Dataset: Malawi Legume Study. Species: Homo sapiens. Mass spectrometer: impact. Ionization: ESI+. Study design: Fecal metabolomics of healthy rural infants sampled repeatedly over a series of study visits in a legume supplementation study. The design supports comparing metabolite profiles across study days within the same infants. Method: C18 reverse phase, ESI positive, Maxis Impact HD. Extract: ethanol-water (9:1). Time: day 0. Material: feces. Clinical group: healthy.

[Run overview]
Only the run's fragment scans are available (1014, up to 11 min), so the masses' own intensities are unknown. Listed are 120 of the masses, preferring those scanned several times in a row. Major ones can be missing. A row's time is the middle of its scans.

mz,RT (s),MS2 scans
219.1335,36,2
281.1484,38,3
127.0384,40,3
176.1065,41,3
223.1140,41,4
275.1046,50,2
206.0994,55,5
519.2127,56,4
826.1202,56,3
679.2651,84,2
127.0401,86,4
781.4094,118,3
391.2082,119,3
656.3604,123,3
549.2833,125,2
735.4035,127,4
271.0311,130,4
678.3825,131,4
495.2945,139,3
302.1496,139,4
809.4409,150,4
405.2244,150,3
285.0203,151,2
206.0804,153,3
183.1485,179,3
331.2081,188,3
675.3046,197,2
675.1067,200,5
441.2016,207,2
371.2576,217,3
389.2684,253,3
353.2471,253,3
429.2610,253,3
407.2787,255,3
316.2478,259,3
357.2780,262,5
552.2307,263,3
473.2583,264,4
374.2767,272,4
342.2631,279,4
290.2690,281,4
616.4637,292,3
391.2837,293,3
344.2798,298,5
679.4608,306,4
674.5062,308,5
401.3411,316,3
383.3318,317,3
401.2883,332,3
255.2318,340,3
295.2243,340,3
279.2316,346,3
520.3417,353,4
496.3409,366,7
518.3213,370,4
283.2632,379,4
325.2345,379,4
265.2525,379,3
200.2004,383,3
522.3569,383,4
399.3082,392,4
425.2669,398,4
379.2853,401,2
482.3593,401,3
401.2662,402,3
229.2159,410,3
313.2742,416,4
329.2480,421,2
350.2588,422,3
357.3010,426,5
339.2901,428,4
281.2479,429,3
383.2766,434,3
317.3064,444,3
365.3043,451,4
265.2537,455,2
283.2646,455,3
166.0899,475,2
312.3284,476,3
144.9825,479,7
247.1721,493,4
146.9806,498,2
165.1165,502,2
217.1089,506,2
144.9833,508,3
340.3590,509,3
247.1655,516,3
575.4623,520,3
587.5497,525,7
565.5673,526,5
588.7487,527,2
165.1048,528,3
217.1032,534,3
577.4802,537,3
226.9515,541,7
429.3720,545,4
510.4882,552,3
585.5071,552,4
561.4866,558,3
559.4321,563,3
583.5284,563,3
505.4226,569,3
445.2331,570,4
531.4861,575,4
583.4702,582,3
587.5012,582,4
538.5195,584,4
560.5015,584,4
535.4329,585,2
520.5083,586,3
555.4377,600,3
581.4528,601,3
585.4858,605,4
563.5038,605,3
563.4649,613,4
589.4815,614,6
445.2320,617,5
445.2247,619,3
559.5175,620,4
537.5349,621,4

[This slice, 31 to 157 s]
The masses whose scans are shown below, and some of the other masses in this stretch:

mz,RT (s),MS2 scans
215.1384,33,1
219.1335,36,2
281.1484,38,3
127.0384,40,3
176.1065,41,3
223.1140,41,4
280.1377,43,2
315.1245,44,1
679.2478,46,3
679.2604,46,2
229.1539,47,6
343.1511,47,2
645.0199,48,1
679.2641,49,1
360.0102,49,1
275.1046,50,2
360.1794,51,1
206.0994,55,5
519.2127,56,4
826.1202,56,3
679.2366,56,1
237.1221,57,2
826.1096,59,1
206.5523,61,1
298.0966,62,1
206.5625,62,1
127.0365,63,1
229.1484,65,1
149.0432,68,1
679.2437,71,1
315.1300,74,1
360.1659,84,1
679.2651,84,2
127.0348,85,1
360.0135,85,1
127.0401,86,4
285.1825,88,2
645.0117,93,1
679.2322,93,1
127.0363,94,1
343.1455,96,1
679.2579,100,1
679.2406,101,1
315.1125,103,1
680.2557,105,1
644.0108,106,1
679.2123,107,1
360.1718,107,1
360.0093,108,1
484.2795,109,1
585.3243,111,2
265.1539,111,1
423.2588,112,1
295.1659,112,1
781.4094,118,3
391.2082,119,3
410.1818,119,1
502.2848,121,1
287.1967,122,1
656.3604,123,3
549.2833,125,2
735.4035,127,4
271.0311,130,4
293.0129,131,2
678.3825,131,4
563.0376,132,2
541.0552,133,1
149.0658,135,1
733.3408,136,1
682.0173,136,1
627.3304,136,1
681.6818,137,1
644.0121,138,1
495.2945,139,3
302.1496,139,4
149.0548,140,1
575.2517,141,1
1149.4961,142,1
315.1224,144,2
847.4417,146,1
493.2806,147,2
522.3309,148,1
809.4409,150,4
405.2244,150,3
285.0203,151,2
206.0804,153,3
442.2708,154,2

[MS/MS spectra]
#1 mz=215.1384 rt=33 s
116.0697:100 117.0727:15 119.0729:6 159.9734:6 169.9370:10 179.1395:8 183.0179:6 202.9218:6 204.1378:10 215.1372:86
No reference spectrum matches. Tentative formulas, best first: C10H19N2O3+, score 0.17. Small ions: 116.0697 C5H10NO2+.

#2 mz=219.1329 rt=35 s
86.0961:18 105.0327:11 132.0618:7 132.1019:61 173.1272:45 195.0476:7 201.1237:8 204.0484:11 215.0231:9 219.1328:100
Ion C9H19N2O4+, likely [M+H]+ of C9H18N2O4; structure open. Confidence 0.87. Likely class: Carboxylic acids and derivatives.
Fragment ions: 219.1328: C9H19N2O4+ (precursor); 201.1237: C9H17N2O3+ (loss of H2O); 173.1272: C8H17N2O2+ (loss of CH2O2); 132.1019: C6H14NO2+ (loss of C3H5NO2); 105.0327: C7H5O+; 86.0961: C5H12N+
Chance of each structure for C9H18N2O4 [M+H]+: Serylleucine, CC(C)CC(NC(=O)C(N)CO)C(=O)O 0.41; Ser-Ile, CCC(C)C(NC(=O)C(N)CO)C(=O)O 0.12; CC(C)CC(NC(=O)C(O)CN)C(=O)O 0.05; other 0.42

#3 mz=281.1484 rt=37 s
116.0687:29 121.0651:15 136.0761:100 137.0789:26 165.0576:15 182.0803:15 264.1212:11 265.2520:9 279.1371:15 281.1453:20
Ion C14H21N2O4+, likely [M+H]+ of C14H20N2O4; structure open. A better scan would help confirm this. Confidence 0.82.
Fragment ions: 264.1212: C14H18NO4+ (loss of NH3); 182.0803: C9H12NO3+ (loss of C5H9NO); 165.0576: C12H7N+•; 136.0761: C8H10NO+; 121.0651: C8H9O+
Chance of each structure for C14H20N2O4 [M+H]+: Tyrosyl-Valine, CC(C)C(NC(=O)C(N)Cc1ccc(O)cc1)C(=O)O 0.09; CCCC(NC(=O)C(N)Cc1ccc(O)cc1)C(=O)O (in silico) 0.04; other 0.87

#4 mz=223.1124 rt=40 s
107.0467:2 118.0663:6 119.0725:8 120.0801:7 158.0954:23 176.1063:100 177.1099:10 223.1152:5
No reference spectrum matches. No confident formula.

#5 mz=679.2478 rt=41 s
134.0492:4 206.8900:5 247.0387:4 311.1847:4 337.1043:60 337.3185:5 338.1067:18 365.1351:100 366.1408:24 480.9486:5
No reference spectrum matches. No confident formula.

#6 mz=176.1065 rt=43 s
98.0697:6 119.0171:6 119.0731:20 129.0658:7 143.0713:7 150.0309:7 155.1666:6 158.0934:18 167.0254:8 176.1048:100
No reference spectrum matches. No confident formula.

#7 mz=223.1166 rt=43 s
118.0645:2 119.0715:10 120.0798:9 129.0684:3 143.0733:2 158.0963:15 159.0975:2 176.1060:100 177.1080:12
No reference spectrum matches. No confident formula. Small ions: 120.0798 C8H10N+.

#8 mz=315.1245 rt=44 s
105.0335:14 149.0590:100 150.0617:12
Likely Diethylene glycol dibenzoate, O=C(OCCOCCOC(=O)c1ccccc1)c1ccccc1 (C18H18O5, [M+H]+). Confidence 0.84.
Fragment ions: 149.0590: C9H9O2+ (piece *CCOC(=O)c1ccccc1); 105.0335: C7H5O+ benzoyl
Chance of each structure for C18H18O5 [M+H]+: Diethylene glycol dibenzoate, O=C(OCCOCCOC(=O)c1ccccc1)c1ccccc1 0.84; other 0.16

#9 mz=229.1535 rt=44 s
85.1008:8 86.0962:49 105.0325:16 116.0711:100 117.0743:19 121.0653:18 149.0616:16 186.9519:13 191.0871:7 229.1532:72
Ion C11H21N2O3+, likely [M+H]+ of C11H20N2O3; structure open. Confidence 0.87. Likely class: Carboxylic acids and derivatives. A better scan would help confirm this.
Fragment ions: 229.1532: C11H21N2O3+ (precursor); 121.0653: C8H9O+; 116.0711: C5H10NO2+; 105.0325: C7H5O+; 86.0962: C5H12N+; 85.1008: C6H13+
Chance of each structure for C11H20N2O3 [M+H]+: H-Ile-Pro-OH, CCC(C)C(N)C(=O)N1CCCC1C(=O)O 0.12; Leucylproline, CC(C)CC(N)C(=O)N1CCCC1C(=O)O 0.09; other 0.79

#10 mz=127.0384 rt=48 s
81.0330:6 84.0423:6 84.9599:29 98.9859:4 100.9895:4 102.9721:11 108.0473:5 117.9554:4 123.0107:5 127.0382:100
Reads as inorganic or metal-containing ion. Confidence 0.80.

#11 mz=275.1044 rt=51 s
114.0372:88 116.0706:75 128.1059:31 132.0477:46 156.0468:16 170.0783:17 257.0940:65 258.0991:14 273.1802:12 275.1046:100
Ion C11H19N2O4S+, likely [M+H]+ of C11H18N2O4S; structure open. A better scan would help confirm this. Confidence 0.77.
Fragment ions: 275.1046: C11H19N2O4S+ (precursor); 257.0940: C11H17N2O3S+ (loss of H2O); 156.0468: C7H10NOS+; 132.0477: C5H10NOS+; 128.1059: C7H14NO+; 116.0706: C5H10NO2+; 114.0372: C5H8NS+

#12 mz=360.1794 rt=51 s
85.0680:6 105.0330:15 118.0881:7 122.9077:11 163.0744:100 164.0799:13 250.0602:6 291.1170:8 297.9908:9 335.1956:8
Tentative composition C20H26NO5+. Confidence 0.89.
Fragment ions: 163.0744: C10H11O2+; 105.0330: C7H5O+

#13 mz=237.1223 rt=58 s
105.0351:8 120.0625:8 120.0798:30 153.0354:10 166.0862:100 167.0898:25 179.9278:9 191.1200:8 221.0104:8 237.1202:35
Tentative composition C12H17N2O3+. Confidence 0.56.
Fragment ions: 166.0862: C9H12NO2+ (loss of C3H5NO); 120.0798: C8H10N+
Chance of each structure for C12H16N2O3 [M+H]+: Ala-phe, CC(N)C(=O)NC(Cc1ccccc1)C(=O)O 0.31; beta-Ala-Phe, NCCC(=O)NC(Cc1ccccc1)C(=O)O 0.09; other 0.60

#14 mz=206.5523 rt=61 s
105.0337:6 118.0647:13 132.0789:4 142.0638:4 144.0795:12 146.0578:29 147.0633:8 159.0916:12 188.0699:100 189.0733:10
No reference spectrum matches. No confident formula.

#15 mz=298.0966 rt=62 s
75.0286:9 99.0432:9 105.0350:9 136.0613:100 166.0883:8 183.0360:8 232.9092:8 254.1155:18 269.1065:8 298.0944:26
Tentatively 5'-methylthioadenosine, CSCC1OC(n2cnc3c(N)ncnc32)C(O)C1O (C11H15N5O3S, [M+H]+). Confidence 0.58. Likely class: 5'-deoxyribonucleosides.
Fragment ions: 298.0944: C11H16N5O3S+ (precursor); 136.0613: C5H6N5+; 99.0432: C5H7O2+
Chance of each structure for C11H15N5O3S [M+H]+: 5'-methylthioadenosine, CSCC1OC(n2cnc3c(N)ncnc32)C(O)C1O 0.58; CSC1C(O)C(CO)OC1n1cnc2c(N)ncnc21 0.06; CSCC1OC(n2cnc3ncnc(N)c32)C(O)C1O 0.03; other 0.33

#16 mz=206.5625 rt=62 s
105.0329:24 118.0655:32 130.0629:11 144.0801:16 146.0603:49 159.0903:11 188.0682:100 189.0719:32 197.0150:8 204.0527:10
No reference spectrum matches. No confident formula.

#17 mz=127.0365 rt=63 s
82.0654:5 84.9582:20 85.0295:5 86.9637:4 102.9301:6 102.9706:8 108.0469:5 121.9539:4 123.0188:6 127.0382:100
Reads as inorganic or metal-containing ion. A better scan would help confirm this. Confidence 0.63.

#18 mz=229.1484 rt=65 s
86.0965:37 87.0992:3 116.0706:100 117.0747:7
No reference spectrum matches. No confident formula. Small ions: 86.0965 C5H12N+. Often a marker: 86.0965 (leucine or isoleucine immonium); isomers are possible.

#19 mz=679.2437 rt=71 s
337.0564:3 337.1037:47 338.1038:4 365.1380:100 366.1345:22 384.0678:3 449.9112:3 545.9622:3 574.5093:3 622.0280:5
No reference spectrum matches. Tentative formulas, best first: C23H44N4O17P+, score 0.16.

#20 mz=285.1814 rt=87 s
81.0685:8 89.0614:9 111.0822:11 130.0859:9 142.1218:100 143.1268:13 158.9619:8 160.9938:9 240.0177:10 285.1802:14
Ion C14H25N2O4+, likely [M+H]+ of C14H24N2O4; structure open. A better scan would help confirm this. Confidence 0.72.
Fragment ions: 285.1802: C14H25N2O4+ (precursor); 142.1218: C8H16NO+; 130.0859: C6H12NO2+

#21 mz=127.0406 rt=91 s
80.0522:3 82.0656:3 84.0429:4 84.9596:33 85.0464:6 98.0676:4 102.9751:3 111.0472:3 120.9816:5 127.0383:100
Reads as inorganic or metal-containing ion. A better scan would help confirm this. Confidence 0.76.

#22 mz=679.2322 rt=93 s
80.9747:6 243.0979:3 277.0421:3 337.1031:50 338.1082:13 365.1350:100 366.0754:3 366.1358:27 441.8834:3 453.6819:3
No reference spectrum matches. Tentative formulas, best first: C40H37N2NaO5P+, score 0.11.

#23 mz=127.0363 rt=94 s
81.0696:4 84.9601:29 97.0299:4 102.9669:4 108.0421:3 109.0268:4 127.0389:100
Reads as inorganic or metal-containing ion. Confidence 0.80.

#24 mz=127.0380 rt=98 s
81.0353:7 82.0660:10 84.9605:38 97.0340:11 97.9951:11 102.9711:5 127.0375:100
Reads as inorganic or metal-containing ion. A better scan would help confirm this. Confidence 0.71.

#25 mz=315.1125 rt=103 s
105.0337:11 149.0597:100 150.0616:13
Tentative composition C12H19N4O4S+. This ion alone may not settle the call. Confidence 0.80.
Fragment ions: 149.0597: C9H9O2+; 105.0337: C7H5O+

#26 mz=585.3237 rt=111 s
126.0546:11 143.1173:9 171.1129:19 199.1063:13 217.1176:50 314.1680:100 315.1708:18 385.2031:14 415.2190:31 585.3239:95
Ion C26H45N6O9+, likely [M+H]+ of C26H44N6O9; structure open. A better scan would help confirm this. Confidence 0.89.
Fragment ions: 585.3239: C26H45N6O9+ (precursor); 415.2190: C18H31N4O7+; 385.2031: C12H29N6O8+; 217.1176: C9H17N2O4+; 171.1129: C8H15N2O2+; 143.1173: C7H15N2O+; 126.0546: C6H8NO2+
Chance of each structure for C26H44N6O9 [M+H]+: CC(N)C(=O)NC(C(=O)NC(C(=O)N1CCCC1C(=O)N1CCCC1C(=O)NC(C(=O)O)C(C)O)C(C)O)C(C)C (in silico) 0.12; other 0.88

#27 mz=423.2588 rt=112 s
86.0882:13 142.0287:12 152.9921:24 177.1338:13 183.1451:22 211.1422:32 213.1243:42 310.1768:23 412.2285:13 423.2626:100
The ion is C21H35N4O5+. A better scan would help confirm this.

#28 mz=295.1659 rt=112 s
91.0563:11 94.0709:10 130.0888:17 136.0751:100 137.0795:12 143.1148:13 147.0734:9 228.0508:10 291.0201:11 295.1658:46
[M+H]+ of C15H22N2O4; probably H-Tyr-Leu-OH, CC(C)CC(NC(=O)C(N)Cc1ccc(O)cc1)C(=O)O or a near isomer. Confidence 0.76.
Fragment ions: 295.1658: C15H23N2O4+ (precursor); 136.0751: C8H10NO+
Chance of each structure for C15H22N2O4 [M+H]+: H-Tyr-Leu-OH, CC(C)CC(NC(=O)C(N)Cc1ccc(O)cc1)C(=O)O 0.22; CCCCC(NC(=O)C(N)Cc1ccc(O)cc1)C(=O)O 0.17; H-Tyr-Ile-OH, CCC(C)C(NC(=O)C(N)Cc1ccc(O)cc1)C(=O)O 0.05; other 0.56

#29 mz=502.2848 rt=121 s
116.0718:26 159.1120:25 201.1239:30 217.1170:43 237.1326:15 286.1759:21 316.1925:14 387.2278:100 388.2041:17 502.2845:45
Ion C22H40N5O8+, likely [M+H]+ of C22H39N5O8; structure open. A better scan would help confirm this. Confidence 0.81.
Fragment ions: 502.2845: C22H40N5O8+ (precursor); 387.2278: C20H29N5O3+•; 286.1759: C13H24N3O4+; 237.1326: C10H21O6+; 201.1239: C9H17N2O3+; 159.1120: C7H15N2O2+
Chance of each structure for C22H39N5O8 [M+H]+: CC(C)C(NC(=O)C(N)CO)C(=O)NC(C(=O)NC(C(=O)N1CCCC1C(=O)O)C(C)O)C(C)C 0.27; other 0.73

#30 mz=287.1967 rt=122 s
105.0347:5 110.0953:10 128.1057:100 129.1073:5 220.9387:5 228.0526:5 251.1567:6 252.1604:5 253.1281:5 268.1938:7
The ion is C14H27N2O4+. A better scan would help confirm this.

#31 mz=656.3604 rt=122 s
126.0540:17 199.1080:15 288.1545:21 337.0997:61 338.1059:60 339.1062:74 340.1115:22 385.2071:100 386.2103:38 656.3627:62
Ion C29H50N7O10+, likely [M+H]+ of C29H49N7O10; structure open. A better scan would help confirm this. Confidence 0.79.
Fragment ions: 656.3627: C29H50N7O10+ (precursor); 288.1545: C12H22N3O5+; 199.1080: C9H15N2O3+; 126.0540: C6H8NO2+
Chance of each structure for C29H49N7O10 [M+H]+: CC(N)C(=O)NC(C(=O)NC(C(=O)N1CCCC1C(=O)N1CCCC1C(=O)NC(C(=O)NC(C)C(=O)O)C(C)O)C(C)O)C(C)C (in silico) 0.11; other 0.89

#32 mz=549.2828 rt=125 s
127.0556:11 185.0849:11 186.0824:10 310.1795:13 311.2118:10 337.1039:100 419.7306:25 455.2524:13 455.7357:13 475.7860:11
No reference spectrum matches. No confident formula.

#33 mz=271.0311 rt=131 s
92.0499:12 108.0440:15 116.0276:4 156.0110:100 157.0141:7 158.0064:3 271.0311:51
Neutral formula C9H10N4O2S2 ([M+H]+); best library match sulfamethizole, SMILES Cc1nnc(NS(=O)(=O)c2ccc(N)cc2)s1.
Fragment ions: 271.0311: C9H11N4O2S2+ (precursor); 156.0110: C6H6NO2S+ (piece *S(=O)(=O)c1ccc(N)cc1); 116.0276: C3H6N3S+; 108.0440: C6H6NO+; 92.0499: C6H6N+ (piece *c1ccc(N)cc1)

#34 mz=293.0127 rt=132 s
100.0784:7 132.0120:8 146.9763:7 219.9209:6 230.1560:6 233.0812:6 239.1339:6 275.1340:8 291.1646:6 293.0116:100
Comes out with scan 33, and together they fit one molecule, C9H10N4O2S2, as [M+H]+ there and [M+Na]+ here. That would make the ion C9H10N4NaO2S2+.

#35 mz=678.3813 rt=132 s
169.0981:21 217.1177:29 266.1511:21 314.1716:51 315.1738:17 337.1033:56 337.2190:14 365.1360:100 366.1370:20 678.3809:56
Ion C32H52N7O9+, likely [M+H]+ of C32H51N7O9; structure open. Confidence 0.88.
Fragment ions: 678.3809: C32H52N7O9+ (precursor); 337.2190: C12H29N6O5+; 217.1177: C9H17N2O4+
Chance of each structure for C32H51N7O9 [M+H]+: CC(N)C(=O)N1CCCC1C(=O)N1CCCC1C(=O)NC(C(=O)N1CCCC1C(=O)N1CCCC1C(=O)NC(C(=O)O)C(C)O)C(C)C (in silico) 0.20; other 0.80

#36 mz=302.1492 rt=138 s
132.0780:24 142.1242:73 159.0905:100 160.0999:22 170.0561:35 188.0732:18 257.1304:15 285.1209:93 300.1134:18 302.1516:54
The ion is C16H20N3O3+. A better scan would help confirm this.

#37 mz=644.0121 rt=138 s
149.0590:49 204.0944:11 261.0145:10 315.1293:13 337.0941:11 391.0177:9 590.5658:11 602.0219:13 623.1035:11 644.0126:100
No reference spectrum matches. No confident formula.

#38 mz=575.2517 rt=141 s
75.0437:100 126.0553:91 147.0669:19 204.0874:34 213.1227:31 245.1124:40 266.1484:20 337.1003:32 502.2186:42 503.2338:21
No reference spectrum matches. No confident formula. Small ions: 126.0553 C6H8NO2+, 75.0437 C3H7O2+.

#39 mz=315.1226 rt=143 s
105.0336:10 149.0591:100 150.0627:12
Likely Diethylene glycol dibenzoate, O=C(OCCOCCOC(=O)c1ccccc1)c1ccccc1 (C18H18O5, [M+H]+). Confidence 0.84.
Fragment ions: 149.0591: C9H9O2+ (piece *CCOC(=O)c1ccccc1); 105.0336: C7H5O+ benzoyl
Chance of each structure for C18H18O5 [M+H]+: Diethylene glycol dibenzoate, O=C(OCCOCCOC(=O)c1ccccc1)c1ccccc1 0.84; other 0.16

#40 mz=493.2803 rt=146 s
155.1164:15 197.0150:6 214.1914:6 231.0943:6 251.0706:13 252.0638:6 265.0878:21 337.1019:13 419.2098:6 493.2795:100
The ion is C28H37N4O4+. A better scan would help confirm this.

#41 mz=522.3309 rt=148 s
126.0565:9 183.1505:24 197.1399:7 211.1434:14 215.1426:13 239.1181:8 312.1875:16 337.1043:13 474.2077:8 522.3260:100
Tentative composition C26H44N5O6+. A better scan would help confirm this.

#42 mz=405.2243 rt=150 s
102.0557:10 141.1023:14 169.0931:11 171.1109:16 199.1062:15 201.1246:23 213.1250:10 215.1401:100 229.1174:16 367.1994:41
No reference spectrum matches. No confident formula. Small ions: 141.1023 C7H13N2O+, 102.0557 C4H8NO2+.

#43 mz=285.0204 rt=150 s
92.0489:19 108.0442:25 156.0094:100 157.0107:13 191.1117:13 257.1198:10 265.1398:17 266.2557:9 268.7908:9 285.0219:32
Tentatively Sulfachloropyridazine, Nc1ccc(S(=O)(=O)Nc2ccc(Cl)nn2)cc1 (C10H9ClN4O2S, [M+H]+). Confidence 0.58. Likely class: Benzene and substituted derivatives.
Fragment ions: 285.0219: C10H10ClN4O2S+ (precursor); 156.0094: C4H4N4OS+•; 108.0442: C6H6NO+; 92.0489: C6H6N+
Chance of each structure for C10H9ClN4O2S [M+H]+: Sulfachloropyridazine, Nc1ccc(S(=O)(=O)Nc2ccc(Cl)nn2)cc1 0.58; Sulfaclozine, Nc1ccc(S(=O)(=O)Nc2cncc(Cl)n2)cc1 0.27; other 0.15

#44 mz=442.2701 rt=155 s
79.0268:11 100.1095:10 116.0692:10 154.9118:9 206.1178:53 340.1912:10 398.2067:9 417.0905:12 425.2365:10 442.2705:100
Tentative composition C25H36N3O4+.

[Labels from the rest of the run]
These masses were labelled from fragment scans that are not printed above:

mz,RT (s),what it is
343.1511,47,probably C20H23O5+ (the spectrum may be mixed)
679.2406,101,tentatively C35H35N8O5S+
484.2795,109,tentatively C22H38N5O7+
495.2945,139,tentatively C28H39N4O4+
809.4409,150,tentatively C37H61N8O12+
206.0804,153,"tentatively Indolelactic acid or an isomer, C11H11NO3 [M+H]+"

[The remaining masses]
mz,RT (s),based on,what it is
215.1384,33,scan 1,unlabelled
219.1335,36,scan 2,probably C9H18N2O4 [M+H]+
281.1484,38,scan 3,probably C14H20N2O4 [M+H]+
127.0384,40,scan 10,probably an inorganic or metal-containing ion
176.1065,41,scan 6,unlabelled
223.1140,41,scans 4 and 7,unlabelled
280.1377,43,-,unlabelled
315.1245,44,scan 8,"likely Diethylene glycol dibenzoate, C18H18O5 [M+H]+, usually a lab contaminant"
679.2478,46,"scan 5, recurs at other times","unlabelled (perhaps background, or a peak's tail)"
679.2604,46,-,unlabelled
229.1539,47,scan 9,probably C11H20N2O3 [M+H]+
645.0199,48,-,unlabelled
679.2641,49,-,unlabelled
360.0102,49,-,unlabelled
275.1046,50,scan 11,probably C11H18N2O4S [M+H]+
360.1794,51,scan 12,tentatively C20H26NO5+
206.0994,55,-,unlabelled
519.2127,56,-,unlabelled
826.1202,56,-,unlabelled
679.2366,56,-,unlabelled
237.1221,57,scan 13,tentatively C12H17N2O3+
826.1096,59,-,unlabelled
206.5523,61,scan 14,unlabelled
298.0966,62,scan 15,"tentatively 5'-methylthioadenosine, C11H15N5O3S [M+H]+"
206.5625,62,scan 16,unlabelled
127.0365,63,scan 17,probably an inorganic or metal-containing ion
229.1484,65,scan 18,unlabelled
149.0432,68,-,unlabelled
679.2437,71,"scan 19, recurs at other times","unlabelled (perhaps background, or a peak's tail)"
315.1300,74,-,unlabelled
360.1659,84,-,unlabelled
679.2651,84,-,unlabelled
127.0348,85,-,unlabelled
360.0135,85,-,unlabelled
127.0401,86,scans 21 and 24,probably an inorganic or metal-containing ion
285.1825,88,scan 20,probably C14H24N2O4 [M+H]+
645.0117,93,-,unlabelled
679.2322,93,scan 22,unlabelled
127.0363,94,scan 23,probably an inorganic or metal-containing ion
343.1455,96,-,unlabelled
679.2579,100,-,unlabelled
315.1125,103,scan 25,tentatively C12H19N4O4S+
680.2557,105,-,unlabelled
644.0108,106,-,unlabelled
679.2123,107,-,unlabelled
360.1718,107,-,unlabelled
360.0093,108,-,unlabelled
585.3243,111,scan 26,probably C26H44N6O9 [M+H]+
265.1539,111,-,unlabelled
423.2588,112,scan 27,probably C21H35N4O5+
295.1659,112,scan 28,"likely H-Tyr-Leu-OH or an isomer, C15H22N2O4 [M+H]+"
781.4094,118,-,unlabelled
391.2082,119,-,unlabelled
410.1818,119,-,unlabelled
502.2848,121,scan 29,probably C22H39N5O8 [M+H]+
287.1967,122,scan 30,probably C14H27N2O4+
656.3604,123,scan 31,probably C29H49N7O10 [M+H]+
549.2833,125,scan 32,unlabelled
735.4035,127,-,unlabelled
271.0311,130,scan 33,"putatively sulfamethizole, C9H10N4O2S2 [M+H]+, often an added standard"
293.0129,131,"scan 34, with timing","probably [M+Na]+ of the molecule that gives 271.0311 (putatively sulfamethizole), often an added standard"
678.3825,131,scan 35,probably C32H51N7O9 [M+H]+
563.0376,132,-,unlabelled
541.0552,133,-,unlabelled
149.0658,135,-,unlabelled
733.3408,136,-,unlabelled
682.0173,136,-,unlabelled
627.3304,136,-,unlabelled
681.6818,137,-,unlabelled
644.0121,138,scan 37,unlabelled
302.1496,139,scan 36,probably C16H20N3O3+
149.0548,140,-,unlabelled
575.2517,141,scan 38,unlabelled
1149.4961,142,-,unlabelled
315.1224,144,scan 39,"likely Diethylene glycol dibenzoate, C18H18O5 [M+H]+, usually a lab contaminant"
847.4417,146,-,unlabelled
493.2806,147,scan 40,probably C28H37N4O4+
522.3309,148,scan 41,tentatively C26H44N5O6+
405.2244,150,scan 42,unlabelled
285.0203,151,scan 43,"tentatively Sulfachloropyridazine, C10H9ClN4O2S [M+H]+, often an added standard"
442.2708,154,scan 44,tentatively C25H36N3O4+

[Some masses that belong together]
- At 130 s, 2 masses probably come from one molecule, putatively sulfamethizole (C9H10N4O2S2), often an added standard: 271.0311 [M+H]+ and 293.0129 [M+Na]+.